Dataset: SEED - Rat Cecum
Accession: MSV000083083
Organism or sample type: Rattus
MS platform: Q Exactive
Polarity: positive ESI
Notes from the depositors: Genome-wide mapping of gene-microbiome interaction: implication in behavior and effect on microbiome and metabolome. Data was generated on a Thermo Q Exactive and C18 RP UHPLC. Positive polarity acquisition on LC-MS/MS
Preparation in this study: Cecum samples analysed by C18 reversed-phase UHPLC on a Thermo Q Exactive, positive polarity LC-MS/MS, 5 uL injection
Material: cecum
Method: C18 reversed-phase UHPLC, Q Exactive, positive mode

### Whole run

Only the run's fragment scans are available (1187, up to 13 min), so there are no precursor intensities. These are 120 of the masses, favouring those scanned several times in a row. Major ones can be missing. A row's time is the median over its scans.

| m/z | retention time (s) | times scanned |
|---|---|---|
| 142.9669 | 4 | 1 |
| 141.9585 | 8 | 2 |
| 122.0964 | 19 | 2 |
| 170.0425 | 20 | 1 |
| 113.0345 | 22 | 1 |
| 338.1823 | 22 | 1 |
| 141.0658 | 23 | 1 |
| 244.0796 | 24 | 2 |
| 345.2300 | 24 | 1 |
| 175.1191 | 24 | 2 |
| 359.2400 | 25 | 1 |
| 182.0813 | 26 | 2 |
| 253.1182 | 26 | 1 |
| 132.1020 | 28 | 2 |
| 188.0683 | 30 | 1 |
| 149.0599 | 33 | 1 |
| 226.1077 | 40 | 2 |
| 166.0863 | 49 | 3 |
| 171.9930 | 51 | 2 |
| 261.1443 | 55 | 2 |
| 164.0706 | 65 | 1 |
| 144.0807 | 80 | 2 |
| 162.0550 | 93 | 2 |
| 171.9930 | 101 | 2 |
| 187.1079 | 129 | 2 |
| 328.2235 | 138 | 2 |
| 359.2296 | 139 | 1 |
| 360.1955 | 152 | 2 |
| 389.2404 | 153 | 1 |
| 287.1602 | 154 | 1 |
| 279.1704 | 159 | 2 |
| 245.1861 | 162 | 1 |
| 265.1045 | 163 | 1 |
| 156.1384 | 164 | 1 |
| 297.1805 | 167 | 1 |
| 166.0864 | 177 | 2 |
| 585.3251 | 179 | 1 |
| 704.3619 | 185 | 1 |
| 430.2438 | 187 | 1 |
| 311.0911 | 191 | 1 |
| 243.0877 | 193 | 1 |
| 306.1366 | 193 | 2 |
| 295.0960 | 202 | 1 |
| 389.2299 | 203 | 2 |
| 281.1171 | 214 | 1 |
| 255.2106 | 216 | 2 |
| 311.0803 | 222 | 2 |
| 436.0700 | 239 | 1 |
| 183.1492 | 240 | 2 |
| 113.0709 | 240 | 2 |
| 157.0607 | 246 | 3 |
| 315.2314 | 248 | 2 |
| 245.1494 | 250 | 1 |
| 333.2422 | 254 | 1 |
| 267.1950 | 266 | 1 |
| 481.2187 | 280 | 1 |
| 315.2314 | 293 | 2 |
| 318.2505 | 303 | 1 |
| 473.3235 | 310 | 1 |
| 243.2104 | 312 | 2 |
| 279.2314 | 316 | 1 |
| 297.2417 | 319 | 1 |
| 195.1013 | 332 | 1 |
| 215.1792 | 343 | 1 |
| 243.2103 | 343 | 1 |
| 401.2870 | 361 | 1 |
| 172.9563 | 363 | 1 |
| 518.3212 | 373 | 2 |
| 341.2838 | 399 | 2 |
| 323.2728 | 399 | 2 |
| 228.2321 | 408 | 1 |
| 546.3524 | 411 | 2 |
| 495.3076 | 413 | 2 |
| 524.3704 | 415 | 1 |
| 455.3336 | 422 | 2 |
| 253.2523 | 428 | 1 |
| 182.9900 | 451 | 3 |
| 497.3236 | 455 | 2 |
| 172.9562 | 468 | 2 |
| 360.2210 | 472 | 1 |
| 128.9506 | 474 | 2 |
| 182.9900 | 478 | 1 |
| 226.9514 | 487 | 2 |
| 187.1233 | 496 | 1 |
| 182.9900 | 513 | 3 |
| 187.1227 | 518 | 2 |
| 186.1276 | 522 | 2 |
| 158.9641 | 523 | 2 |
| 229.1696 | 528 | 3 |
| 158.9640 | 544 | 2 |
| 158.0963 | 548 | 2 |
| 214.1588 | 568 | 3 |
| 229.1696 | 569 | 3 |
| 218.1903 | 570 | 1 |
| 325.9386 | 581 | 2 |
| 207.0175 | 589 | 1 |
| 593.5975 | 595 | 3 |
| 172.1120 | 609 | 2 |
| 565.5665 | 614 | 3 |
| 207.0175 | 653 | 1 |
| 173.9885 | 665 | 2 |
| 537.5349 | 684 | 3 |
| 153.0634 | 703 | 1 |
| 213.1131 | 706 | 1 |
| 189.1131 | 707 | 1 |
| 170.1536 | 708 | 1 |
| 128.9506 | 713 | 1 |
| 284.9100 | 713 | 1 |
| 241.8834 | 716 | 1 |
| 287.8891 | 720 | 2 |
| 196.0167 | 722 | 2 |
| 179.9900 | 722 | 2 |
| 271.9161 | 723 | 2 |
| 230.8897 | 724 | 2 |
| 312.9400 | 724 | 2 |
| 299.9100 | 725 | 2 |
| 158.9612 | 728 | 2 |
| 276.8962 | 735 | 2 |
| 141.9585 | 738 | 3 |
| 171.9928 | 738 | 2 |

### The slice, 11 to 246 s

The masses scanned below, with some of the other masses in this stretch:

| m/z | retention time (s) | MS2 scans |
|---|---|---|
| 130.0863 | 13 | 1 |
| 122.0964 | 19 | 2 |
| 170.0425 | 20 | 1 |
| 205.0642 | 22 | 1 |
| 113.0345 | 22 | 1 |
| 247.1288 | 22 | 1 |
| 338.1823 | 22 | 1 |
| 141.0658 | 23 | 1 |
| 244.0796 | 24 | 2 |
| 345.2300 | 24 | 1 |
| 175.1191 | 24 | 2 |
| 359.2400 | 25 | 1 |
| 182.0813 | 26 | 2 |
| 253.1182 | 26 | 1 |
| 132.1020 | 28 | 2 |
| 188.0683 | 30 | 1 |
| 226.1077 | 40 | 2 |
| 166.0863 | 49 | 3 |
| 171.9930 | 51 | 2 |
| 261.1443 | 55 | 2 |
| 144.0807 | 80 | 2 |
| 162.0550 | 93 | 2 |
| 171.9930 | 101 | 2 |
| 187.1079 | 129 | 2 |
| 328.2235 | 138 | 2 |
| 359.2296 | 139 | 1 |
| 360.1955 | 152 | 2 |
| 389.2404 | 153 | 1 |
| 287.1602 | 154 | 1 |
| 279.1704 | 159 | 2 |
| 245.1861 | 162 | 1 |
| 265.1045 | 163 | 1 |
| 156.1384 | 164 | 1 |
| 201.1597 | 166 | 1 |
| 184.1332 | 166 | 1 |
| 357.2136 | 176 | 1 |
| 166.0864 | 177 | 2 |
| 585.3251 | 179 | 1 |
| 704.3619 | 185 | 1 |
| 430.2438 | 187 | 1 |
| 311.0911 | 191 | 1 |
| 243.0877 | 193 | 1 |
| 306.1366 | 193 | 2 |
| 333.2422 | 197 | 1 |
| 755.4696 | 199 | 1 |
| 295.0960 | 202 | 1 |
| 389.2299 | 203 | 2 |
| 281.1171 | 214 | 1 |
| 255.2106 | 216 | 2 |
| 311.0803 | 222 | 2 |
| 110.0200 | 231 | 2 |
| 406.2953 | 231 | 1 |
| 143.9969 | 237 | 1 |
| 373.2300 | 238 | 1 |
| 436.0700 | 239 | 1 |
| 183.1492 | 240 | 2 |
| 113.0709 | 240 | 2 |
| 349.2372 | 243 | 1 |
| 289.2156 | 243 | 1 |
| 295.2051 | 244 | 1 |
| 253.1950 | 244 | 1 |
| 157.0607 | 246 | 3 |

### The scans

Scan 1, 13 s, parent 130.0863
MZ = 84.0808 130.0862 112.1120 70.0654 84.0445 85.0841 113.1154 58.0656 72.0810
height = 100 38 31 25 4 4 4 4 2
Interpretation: C6H12NO2+; most likely C6H11NO2 as [M+H]+. No structure assigned. Confidence 0.99. Class: Carboxylic acids and derivatives.
Fragment ions:
- 70.0654 = C4H8N+ (loss of C2H4O2)
- 84.0445 = C4H6NO+ (loss of C2H6O)
- 84.0808 = C5H10N+ (loss of CH2O2)
- 130.0862 = C6H12NO2+ (precursor)
Possible structures for C6H11NO2 [M+H]+ (probability):
- Pipecolic acid, O=C(O)C1CCCCN1 (0.35)
- N-Methyl-L-proline, CN1CCCC1C(=O)O (0.04)
- not listed (0.61)

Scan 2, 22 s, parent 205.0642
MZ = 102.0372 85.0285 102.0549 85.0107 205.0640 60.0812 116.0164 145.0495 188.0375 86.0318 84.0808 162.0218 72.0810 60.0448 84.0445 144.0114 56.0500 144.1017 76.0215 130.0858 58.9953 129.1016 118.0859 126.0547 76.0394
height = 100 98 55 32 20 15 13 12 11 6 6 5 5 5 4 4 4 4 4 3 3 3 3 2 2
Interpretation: Composition C7H13N2O3S+; not identified further. Confidence 0.99.
Fragment ions:
- 56.0500 = C3H6N+
- 60.0448 = C2H6NO+
- 60.0812 = C3H10N+
- 72.0810 = C4H10N+
- 84.0445 = C4H6NO+
- 84.0808 = C5H10N+
- 85.0107 = C4H5S+
- 85.0285 = C4H5O2+
- 102.0372 = C4H8NS+
- 102.0549 = C4H8NO2+
- 116.0164 = C4H6NOS+ (loss of C3H7NO2)
- 144.0114 = C5H6NO2S+ (loss of C2H7NO)
- 162.0218 = C5H8NO3S+ (loss of C2H5N)
- 188.0375 = C7H10NO3S+ (loss of NH3)
- 205.0640 = C7H13N2O3S+ (precursor)
Possible structures for C7H12N2O3S [M+H]+ (probability):
- 2-[(2-methyl-1,3-thiazolidine-4-carbonyl)amino]acetic acid, CC1NC(C(=O)NCC(=O)O)CS1 (0.08)
- C=CSCC(N)C(=O)NCC(=O)O (in silico) (0.04)
- not listed (0.88)

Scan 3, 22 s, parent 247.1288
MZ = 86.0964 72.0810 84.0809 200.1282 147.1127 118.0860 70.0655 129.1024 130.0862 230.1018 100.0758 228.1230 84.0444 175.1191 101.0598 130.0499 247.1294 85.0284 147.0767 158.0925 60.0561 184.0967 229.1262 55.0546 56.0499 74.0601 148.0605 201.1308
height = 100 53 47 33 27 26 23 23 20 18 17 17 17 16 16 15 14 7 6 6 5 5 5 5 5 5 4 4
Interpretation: C10H19N2O5+; most likely C10H18N2O5 as [M+H]+. No structure assigned. Confidence 0.94. Class: Carboxylic acids and derivatives.
Fragment ions:
- 55.0546 = C4H7+
- 56.0499 = C3H6N+
- 70.0655 = C4H8N+
- 72.0810 = C4H10N+
- 74.0601 = C3H8NO+
- 84.0444 = C4H6NO+
- 84.0809 = C5H10N+
- 85.0284 = C4H5O2+
- 86.0964 = C5H12N+
- 100.0758 = C5H10NO+
- 101.0598 = C5H9O2+
- 118.0860 = C5H12NO2+
- 129.1024 = C6H13N2O+
- 130.0499 = C5H8NO3+
- 130.0862 = C6H12NO2+
- 147.0767 = C5H11N2O3+
- 147.1127 = C6H15N2O2+
- 148.0605 = C5H10NO4+ (loss of C5H9NO)
- 184.0967 = C9H14NO3+ (loss of CH5NO2)
- 230.1018 = C10H16NO5+ (loss of NH3)
- 247.1294 = C10H19N2O5+ (precursor)
Possible structures for C10H18N2O5 [M+H]+ (probability):
- gamma-glutamylvaline, CC(C)C(NC(=O)CCC(N)C(=O)O)C(=O)O (0.24)
- 2-amino-5-[[(1S)-1-carboxybutyl]amino]-5-oxopentanoic acid, CCCC(NC(=O)CCC(N)C(=O)O)C(=O)O (0.17)
- not listed (0.59)

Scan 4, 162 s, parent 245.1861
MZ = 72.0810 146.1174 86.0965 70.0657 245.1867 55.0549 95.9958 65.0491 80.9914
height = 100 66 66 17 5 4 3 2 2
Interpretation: C12H25N2O3+; most likely C12H24N2O3 as [M+H]+. No structure assigned. Confidence 0.99. Class: Carboxylic acids and derivatives.
Fragment ions:
- 55.0549 = C4H7+
- 70.0657 = C4H8N+
- 72.0810 = C4H10N+
- 86.0965 = C5H12N+
- 146.1174 = C7H16NO2+ (loss of C5H9NO)
- 245.1867 = C12H25N2O3+ (precursor)

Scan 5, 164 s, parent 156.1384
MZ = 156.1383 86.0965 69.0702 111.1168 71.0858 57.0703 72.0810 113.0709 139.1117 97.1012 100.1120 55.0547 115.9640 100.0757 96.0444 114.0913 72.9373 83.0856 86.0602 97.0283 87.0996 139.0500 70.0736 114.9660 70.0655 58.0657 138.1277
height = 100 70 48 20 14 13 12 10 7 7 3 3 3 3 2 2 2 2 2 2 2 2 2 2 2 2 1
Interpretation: Composition C9H18NO+; not identified further. Confidence 1.00.
Fragment ions:
- 55.0547 = C4H7+
- 57.0703 = C4H9+ (loss of C5H9NO)
- 69.0702 = C5H9+ (loss of C4H9NO)
- 71.0858 = C5H11+ (loss of C4H7NO)
- 72.0810 = C4H10N+ (loss of C5H8O)
- 86.0965 = C5H12N+ (loss of C4H6O)
- 97.1012 = C7H13+ (loss of C2H5NO)
- 100.0757 = C5H10NO+ (loss of C4H8)
- 100.1120 = C6H14N+ (loss of C3H4O)
- 111.1168 = C8H15+ (loss of CH3NO)
- 139.1117 = C9H15O+ (loss of NH3)
- 156.1383 = C9H18NO+ (precursor)

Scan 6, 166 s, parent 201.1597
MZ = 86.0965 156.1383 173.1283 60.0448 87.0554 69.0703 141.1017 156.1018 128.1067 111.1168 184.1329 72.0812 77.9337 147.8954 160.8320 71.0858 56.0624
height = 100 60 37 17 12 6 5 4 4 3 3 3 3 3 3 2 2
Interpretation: Composition C10H21N2O2+; not identified further. Confidence 0.98.
Fragment ions:
- 60.0448 = C2H6NO+
- 69.0703 = C5H9+
- 86.0965 = C5H12N+
- 87.0554 = C3H7N2O+
- 141.1017 = C7H13N2O+ (loss of C3H8O)
- 156.1383 = C9H18NO+ (loss of CH3NO)
- 173.1283 = C8H17N2O2+ (loss of C2H4)

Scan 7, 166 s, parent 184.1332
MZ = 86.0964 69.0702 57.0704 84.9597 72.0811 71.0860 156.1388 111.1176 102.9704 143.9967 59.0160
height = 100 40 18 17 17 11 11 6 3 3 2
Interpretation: Composition C10H18NO2+; not identified further. Confidence 1.00.
Fragment ions:
- 57.0704 = C4H9+
- 69.0702 = C5H9+
- 71.0860 = C5H11+
- 72.0811 = C4H10N+
- 86.0964 = C5H12N+ (loss of C5H6O2)
- 111.1176 = C8H15+ (loss of C2H3NO2)
- 156.1388 = C9H18NO+ (loss of CO)

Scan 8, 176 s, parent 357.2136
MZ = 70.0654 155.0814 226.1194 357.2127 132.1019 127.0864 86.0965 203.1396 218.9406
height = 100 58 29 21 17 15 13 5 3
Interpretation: C16H29N4O5+; most likely C16H28N4O5 as [M+H]+. No structure assigned. Confidence 0.99. Class: Polypeptides.
Fragment ions:
- 70.0654 = C4H8N+
- 86.0965 = C5H12N+
- 127.0864 = C6H11N2O+
- 132.1019 = C6H14NO2+
- 155.0814 = C7H11N2O2+
- 203.1396 = C9H19N2O3+
- 226.1194 = C10H16N3O3+
- 357.2127 = C16H29N4O5+ (precursor)
Possible structures for C16H28N4O5 [M+H]+ (probability):
- CC(C)CC(NC(=O)C(C)NC(=O)CNC(=O)C1CCCN1)C(=O)O (in silico) (0.12)
- CCC(C)C(NC(=O)C(C)NC(=O)CNC(=O)C1CCCN1)C(=O)O (in silico) (0.06)
- not listed (0.82)

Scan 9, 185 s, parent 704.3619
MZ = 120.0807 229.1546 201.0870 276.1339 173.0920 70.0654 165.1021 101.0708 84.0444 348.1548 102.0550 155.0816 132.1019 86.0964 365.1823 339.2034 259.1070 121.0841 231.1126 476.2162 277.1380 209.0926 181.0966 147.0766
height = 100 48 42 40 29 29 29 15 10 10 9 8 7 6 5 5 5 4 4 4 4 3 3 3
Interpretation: C33H50N7O10+; most likely C33H49N7O10 as [M+H]+. No structure assigned. Confidence 0.96. Class: Polypeptides.
Fragment ions:
- 70.0654 = C4H8N+
- 84.0444 = C4H6NO+
- 86.0964 = C5H12N+
- 101.0708 = C4H9N2O+
- 102.0550 = C4H8NO2+
- 120.0807 = C8H10N+
- 132.1019 = C6H14NO2+
- 155.0816 = C7H11N2O2+
- 165.1021 = C9H13N2O+
- 173.0920 = C7H13N2O3+
- 201.0870 = C8H13N2O4+
- 229.1546 = C11H21N2O3+
- 231.1126 = C13H15N2O2+
- 259.1070 = C14H15N2O3+
- 276.1339 = C14H18N3O3+
- 339.2034 = C16H27N4O4+
- 348.1548 = C17H22N3O5+
- 365.1823 = C17H25N4O5+

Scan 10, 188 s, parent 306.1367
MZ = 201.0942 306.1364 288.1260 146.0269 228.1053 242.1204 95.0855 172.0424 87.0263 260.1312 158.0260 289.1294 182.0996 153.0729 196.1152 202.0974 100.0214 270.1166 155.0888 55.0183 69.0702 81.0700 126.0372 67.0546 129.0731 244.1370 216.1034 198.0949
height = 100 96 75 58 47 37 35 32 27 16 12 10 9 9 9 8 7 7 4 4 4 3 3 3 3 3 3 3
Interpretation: C13H24NO5S+; most likely C13H23NO5S as [M+H]+. No structure assigned. Confidence 0.98. Class: Carboxylic acids and derivatives.
Fragment ions:
- 87.0263 = C4H7S+
- 95.0855 = C7H11+
- 100.0214 = C4H6NS+
- 146.0269 = C5H8NO2S+
- 153.0729 = C9H13S+
- 155.0888 = C9H15S+
- 158.0260 = C6H8NO2S+
- 172.0424 = C7H10NO2S+
- 182.0996 = C10H16NS+
- 196.1152 = C11H18NS+
- 201.0942 = C10H17O2S+
- 228.1053 = C11H18NO2S+ (loss of C2H6O3)
- 242.1204 = C12H20NO2S+ (loss of CH2O2 + H2O)
- 260.1312 = C12H22NO3S+ (loss of CH2O2)
- 270.1166 = C13H20NO3S+ (loss of 2 H2O)
- 288.1260 = C13H22NO4S+ (loss of H2O)
- 306.1364 = C13H24NO5S+ (precursor)

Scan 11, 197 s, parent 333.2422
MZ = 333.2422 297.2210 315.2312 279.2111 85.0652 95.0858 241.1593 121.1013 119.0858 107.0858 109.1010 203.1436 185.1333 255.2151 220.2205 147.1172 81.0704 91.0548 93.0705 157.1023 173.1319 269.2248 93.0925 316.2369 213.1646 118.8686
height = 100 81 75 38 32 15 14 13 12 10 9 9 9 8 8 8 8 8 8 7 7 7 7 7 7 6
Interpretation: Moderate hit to Alfaxalone, CC(=O)C1CCC2C3CCC4CC(O)CCC4(C)C3C(=O)CC12C; C21H32O3 as [M+H]+. The formula is firmer than the structure.
Fragment ions:
- 81.0704 = C6H9+
- 85.0652 = C5H9O+
- 91.0548 = C7H7+
- 93.0705 = C7H9+
- 95.0858 = C7H11+
- 107.0858 = C8H11+
- 109.1010 = C8H13+
- 119.0858 = C9H11+
- 121.1013 = C9H13+
- 147.1172 = C11H15+
- 173.1319 = C13H17+
- 185.1333 = C14H17+
- 213.1646 = C16H21+
- 279.2111 = C21H27+ (loss of 3 H2O)
- 297.2210 = C21H29O+ (loss of 2 H2O)
- 315.2312 = C21H31O2+ (loss of H2O)
- 333.2422 = C21H33O3+ (precursor)

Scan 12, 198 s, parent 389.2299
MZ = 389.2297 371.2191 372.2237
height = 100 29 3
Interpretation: Tentatively Arbaprostil, CCCCCC(C)(O)C=CC1C(O)CC(=O)C1CC=CCCCC(=O)O (C21H34O5, [M+Na]+). Confidence 0.65. Class: Fatty Acyls.
Fragment ions:
- 371.2191 = C21H32NaO4+ (loss of H2O)
- 389.2297 = C21H34NaO5+ (precursor)
Possible structures for C21H34O5 [M+Na]+ (probability):
- Arbaprostil, CCCCCC(C)(O)C=CC1C(O)CC(=O)C1CC=CCCCC(=O)O (0.65)
- Prostaglandin E2 methyl ester, CCCCCC(O)C=CC1C(O)CC(=O)C1CC=CCCCC(=O)OC (0.04)
- CCCCCC(O)C=CC1C(CCCCCCC(=O)O)=C(C=O)CC1O (0.03)
- not listed (0.28)

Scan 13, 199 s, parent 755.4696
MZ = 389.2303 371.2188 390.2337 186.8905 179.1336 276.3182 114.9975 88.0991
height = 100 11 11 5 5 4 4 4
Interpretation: Appears at about the same time as scan 12, and together they fit one molecule, C21H34O5, as [M+Na]+ there and [2M+Na]+ here. That would make the ion C42H68NaO10+.
Fragment ions:
- 371.2188 = C21H32NaO4+

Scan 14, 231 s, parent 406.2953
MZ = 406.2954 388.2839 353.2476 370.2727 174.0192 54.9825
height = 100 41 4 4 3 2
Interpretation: Composition C24H40NO4+; not identified further. Confidence 0.99.
Fragment ions:
- 353.2476 = C24H33O2+ (loss of 2 H2O + NH3)
- 370.2727 = C24H36NO2+ (loss of 2 H2O)
- 388.2839 = C24H38NO3+ (loss of H2O)
- 406.2954 = C24H40NO4+ (precursor)

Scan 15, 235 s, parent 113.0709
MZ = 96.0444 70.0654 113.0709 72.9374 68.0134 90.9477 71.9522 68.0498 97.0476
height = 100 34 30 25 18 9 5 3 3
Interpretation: Composition C5H9N2O+; not identified further. Confidence 1.00.
Fragment ions:
- 68.0134 = C3H2NO+ (loss of C2H7N)
- 70.0654 = C4H8N+ (loss of HNCO)
- 96.0444 = C5H6NO+ (loss of NH3)
- 113.0709 = C5H9N2O+ (precursor)

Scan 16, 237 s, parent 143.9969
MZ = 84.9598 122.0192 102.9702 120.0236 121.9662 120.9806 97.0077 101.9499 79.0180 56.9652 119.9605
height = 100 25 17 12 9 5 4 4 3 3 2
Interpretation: Likely inorganic or metal-containing ion. This scan alone may not settle the call. Confidence 0.78.

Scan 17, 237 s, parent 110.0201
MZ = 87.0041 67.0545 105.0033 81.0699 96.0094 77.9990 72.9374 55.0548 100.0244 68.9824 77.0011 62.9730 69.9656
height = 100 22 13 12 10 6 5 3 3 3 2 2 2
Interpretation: Likely inorganic or metal-containing ion. This scan alone may not settle the call. Confidence 0.90.

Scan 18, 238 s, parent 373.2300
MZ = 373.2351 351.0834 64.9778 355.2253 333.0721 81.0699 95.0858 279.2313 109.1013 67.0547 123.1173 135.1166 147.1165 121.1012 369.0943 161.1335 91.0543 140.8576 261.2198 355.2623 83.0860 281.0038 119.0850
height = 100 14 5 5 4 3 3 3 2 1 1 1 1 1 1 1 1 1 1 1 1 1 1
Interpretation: Fragments with one fitting formula: 147.1165 C11H15+, 135.1166 C10H15+, 123.1173 C9H15+, 109.1013 C8H13+, 95.0858 C7H11+, 81.0699 C6H9+, 67.0547 C5H7+. No formula scored well. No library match.

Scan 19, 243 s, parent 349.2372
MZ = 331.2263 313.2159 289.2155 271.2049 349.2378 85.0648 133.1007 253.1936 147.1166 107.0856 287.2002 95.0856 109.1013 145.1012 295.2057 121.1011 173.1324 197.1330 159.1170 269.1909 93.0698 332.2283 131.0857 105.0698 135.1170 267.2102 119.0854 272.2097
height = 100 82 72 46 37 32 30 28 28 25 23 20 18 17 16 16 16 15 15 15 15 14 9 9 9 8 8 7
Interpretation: C21H33O4+; most likely C21H32O4 as [M+H]+. No structure assigned. Confidence 0.93. Class: Steroids and steroid derivatives.
Fragment ions:
- 85.0648 = C5H9O+
- 93.0698 = C7H9+
- 95.0856 = C7H11+
- 105.0698 = C8H9+
- 107.0856 = C8H11+
- 109.1013 = C8H13+
- 119.0854 = C9H11+
- 121.1011 = C9H13+
- 131.0857 = C10H11+
- 133.1007 = C10H13+
- 135.1170 = C10H15+
- 145.1012 = C11H13+
- 147.1166 = C11H15+
- 159.1170 = C12H15+
- 173.1324 = C13H17+
- 267.2102 = C20H27+
- 269.1909 = C19H25O+
- 271.2049 = C19H27O+ (loss of C2H6O3)
- 287.2002 = C19H27O2+ (loss of C2H6O2)
- 289.2155 = C19H29O2+ (loss of C2H4O2)
- 295.2057 = C21H27O+ (loss of 3 H2O)
- 313.2159 = C21H29O2+ (loss of 2 H2O)
- 331.2263 = C21H31O3+ (loss of H2O)
- 349.2378 = C21H33O4+ (precursor)
Possible structures for C21H32O4 [M+H]+ (probability):
- CC(=O)C1(O)CCC2C3CCC4CC(O)CCC4(C)C3C(=O)CC21C (0.35)
- CC(=O)C1CCC2C3CCC4CC(O)C(O)CC4(C)C3C(=O)CC12C (0.09)
- Alfadolone, CC12CC(=O)C3C(CCC4CC(O)CCC43C)C1CCC2C(=O)CO (0.08)
- CC(=O)C1CCC2C3CCC4CC(=O)C(O)(O)CC4(C)C3CCC12C (0.04)
- CC(=O)C1CCC2C3CCC4CC5(O)CCC4(C)C3(O5)C(O)CC12C (0.03)
- not listed (0.41)

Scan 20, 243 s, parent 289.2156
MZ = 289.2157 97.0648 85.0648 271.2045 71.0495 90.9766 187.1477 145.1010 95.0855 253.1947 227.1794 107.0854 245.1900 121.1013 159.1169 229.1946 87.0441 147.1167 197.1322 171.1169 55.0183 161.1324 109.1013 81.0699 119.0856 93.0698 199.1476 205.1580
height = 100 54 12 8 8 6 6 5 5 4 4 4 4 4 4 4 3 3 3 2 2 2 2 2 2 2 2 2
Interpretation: Composition C19H29O2+; not identified further. Confidence 1.00.
Fragment ions:
- 71.0495 = C4H7O+
- 85.0648 = C5H9O+
- 87.0441 = C4H7O2+
- 95.0855 = C7H11+
- 97.0648 = C6H9O+
- 107.0854 = C8H11+
- 121.1013 = C9H13+
- 145.1010 = C11H13+
- 147.1167 = C11H15+
- 159.1169 = C12H15+
- 187.1477 = C14H19+
- 227.1794 = C17H23+ (loss of C2H6O2)
- 229.1946 = C17H25+ (loss of C2H4O2)
- 245.1900 = C17H25O+ (loss of C2H4O)
- 253.1947 = C19H25+ (loss of 2 H2O)
- 271.2045 = C19H27O+ (loss of H2O)
- 289.2157 = C19H29O2+ (precursor)

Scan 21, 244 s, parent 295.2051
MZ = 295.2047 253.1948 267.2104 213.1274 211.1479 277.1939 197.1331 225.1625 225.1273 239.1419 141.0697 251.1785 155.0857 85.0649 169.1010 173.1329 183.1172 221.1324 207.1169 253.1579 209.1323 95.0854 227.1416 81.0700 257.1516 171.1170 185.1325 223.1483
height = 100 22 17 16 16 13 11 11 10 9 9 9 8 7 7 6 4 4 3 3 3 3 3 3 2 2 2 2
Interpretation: Composition C21H27O+; not identified further. Confidence 0.92.
Fragment ions:
- 81.0700 = C6H9+
- 85.0649 = C5H9O+
- 95.0854 = C7H11+
- 141.0697 = C11H9+
- 155.0857 = C12H11+
- 169.1010 = C13H13+
- 171.1170 = C13H15+
- 173.1329 = C13H17+
- 183.1172 = C14H15+
- 185.1325 = C14H17+
- 197.1331 = C15H17+ (loss of C6H10O)
- 207.1169 = C16H15+ (loss of C5H12O)
- 209.1323 = C16H17+ (loss of C5H10O)
- 211.1479 = C16H19+ (loss of C5H8O)
- 213.1274 = C15H17O+ (loss of C6H10)
- 221.1324 = C17H17+ (loss of C4H10O)
- 223.1483 = C17H19+ (loss of C4H8O)
- 225.1273 = C16H17O+ (loss of C5H10)
- 239.1419 = C17H19O+ (loss of C4H8)
- 251.1785 = C19H23+ (loss of C2H4O)
- 253.1579 = C18H21O+ (loss of C3H6)
- 253.1948 = C19H25+ (loss of C2H2O)
- 267.2104 = C20H27+ (loss of CO)
- 277.1939 = C21H25+ (loss of H2O)
- 295.2047 = C21H27O+ (precursor)

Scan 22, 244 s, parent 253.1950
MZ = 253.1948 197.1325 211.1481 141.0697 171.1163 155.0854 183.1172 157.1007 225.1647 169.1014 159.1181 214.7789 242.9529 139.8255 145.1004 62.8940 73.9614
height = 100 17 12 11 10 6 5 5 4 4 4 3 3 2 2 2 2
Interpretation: Composition C19H25+; not identified further. Confidence 1.00.
Fragment ions:
- 141.0697 = C11H9+
- 145.1004 = C11H13+
- 155.0854 = C12H11+ (loss of C7H14)
- 157.1007 = C12H13+ (loss of C7H12)
- 169.1014 = C13H13+ (loss of C6H12)
- 171.1163 = C13H15+ (loss of C6H10)
- 183.1172 = C14H15+ (loss of C5H10)
- 197.1325 = C15H17+ (loss of C4H8)
- 211.1481 = C16H19+ (loss of C3H6)
- 225.1647 = C17H21+ (loss of C2H4)
- 253.1948 = C19H25+ (precursor)

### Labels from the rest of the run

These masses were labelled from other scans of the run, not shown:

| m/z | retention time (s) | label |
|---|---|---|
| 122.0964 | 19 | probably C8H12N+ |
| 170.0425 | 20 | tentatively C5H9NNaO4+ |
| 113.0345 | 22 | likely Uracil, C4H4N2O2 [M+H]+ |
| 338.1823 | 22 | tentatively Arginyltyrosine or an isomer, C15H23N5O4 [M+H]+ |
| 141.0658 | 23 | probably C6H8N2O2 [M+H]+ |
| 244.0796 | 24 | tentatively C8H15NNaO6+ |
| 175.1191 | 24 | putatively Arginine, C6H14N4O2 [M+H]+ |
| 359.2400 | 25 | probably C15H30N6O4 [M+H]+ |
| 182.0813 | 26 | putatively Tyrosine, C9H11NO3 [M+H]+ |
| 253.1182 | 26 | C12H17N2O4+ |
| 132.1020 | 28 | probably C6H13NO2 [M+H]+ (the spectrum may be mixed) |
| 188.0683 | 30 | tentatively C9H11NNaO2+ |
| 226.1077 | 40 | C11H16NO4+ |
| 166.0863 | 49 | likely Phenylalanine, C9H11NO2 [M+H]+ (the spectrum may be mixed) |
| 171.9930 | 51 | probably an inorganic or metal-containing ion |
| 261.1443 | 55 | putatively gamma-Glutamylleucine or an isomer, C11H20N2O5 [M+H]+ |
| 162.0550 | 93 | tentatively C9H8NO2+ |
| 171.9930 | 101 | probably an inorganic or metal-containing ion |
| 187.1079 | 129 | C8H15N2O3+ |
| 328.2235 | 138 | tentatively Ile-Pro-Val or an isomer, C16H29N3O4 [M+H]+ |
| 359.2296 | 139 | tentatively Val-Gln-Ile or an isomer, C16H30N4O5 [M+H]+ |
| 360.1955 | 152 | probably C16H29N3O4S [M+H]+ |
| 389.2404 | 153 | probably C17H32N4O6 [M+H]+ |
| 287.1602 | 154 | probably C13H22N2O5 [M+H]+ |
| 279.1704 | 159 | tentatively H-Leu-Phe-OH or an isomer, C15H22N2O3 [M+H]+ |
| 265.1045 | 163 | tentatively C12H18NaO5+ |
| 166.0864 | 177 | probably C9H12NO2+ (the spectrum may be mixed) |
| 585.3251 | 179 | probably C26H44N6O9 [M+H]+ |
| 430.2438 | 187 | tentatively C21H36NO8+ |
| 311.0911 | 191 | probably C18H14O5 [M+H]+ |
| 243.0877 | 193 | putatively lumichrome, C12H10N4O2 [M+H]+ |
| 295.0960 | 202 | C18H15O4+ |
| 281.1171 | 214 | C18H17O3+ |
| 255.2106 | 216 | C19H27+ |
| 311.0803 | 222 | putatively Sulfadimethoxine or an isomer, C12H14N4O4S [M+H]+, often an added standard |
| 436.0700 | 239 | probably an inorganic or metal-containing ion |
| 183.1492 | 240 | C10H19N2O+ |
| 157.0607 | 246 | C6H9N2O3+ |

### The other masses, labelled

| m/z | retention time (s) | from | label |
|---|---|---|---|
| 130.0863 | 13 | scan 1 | probably C6H11NO2 [M+H]+ |
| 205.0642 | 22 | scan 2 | C7H13N2O3S+ |
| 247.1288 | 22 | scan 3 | probably C10H18N2O5 [M+H]+ |
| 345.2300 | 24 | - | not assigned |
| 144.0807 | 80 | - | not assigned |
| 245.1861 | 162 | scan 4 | probably C12H24N2O3 [M+H]+ |
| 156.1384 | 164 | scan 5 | C9H18NO+ |
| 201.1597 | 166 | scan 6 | C10H21N2O2+ |
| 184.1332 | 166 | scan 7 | C10H18NO2+ |
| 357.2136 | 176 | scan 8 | probably C16H28N4O5 [M+H]+ |
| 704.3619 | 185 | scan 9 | probably C33H49N7O10 [M+H]+ |
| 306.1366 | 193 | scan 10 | probably C13H23NO5S [M+H]+ |
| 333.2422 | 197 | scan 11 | tentatively Alfaxalone or an isomer, C21H32O3 [M+H]+ |
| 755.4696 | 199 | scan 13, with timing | probably [2M+Na]+ of the molecule that gives 389.2299 (tentatively Arbaprostil) |
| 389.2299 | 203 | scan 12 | tentatively Arbaprostil, C21H34O5 [M+Na]+ |
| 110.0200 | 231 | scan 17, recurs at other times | probably an inorganic or metal-containing ion (perhaps background, or a peak's tail) |
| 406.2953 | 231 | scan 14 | C24H40NO4+ |
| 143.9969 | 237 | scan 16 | probably an inorganic or metal-containing ion |
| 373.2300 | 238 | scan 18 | not assigned |
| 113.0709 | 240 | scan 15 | C5H9N2O+ |
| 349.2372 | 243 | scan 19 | probably C21H32O4 [M+H]+ |
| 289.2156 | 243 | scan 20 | C19H29O2+ |
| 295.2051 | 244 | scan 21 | C21H27O+ |
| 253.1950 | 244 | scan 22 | C19H25+ |

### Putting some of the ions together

- At 203 s, 2 masses probably come from one molecule, tentatively Arbaprostil (C21H34O5): 389.2299 [M+Na]+ and 755.4696 [2M+Na]+.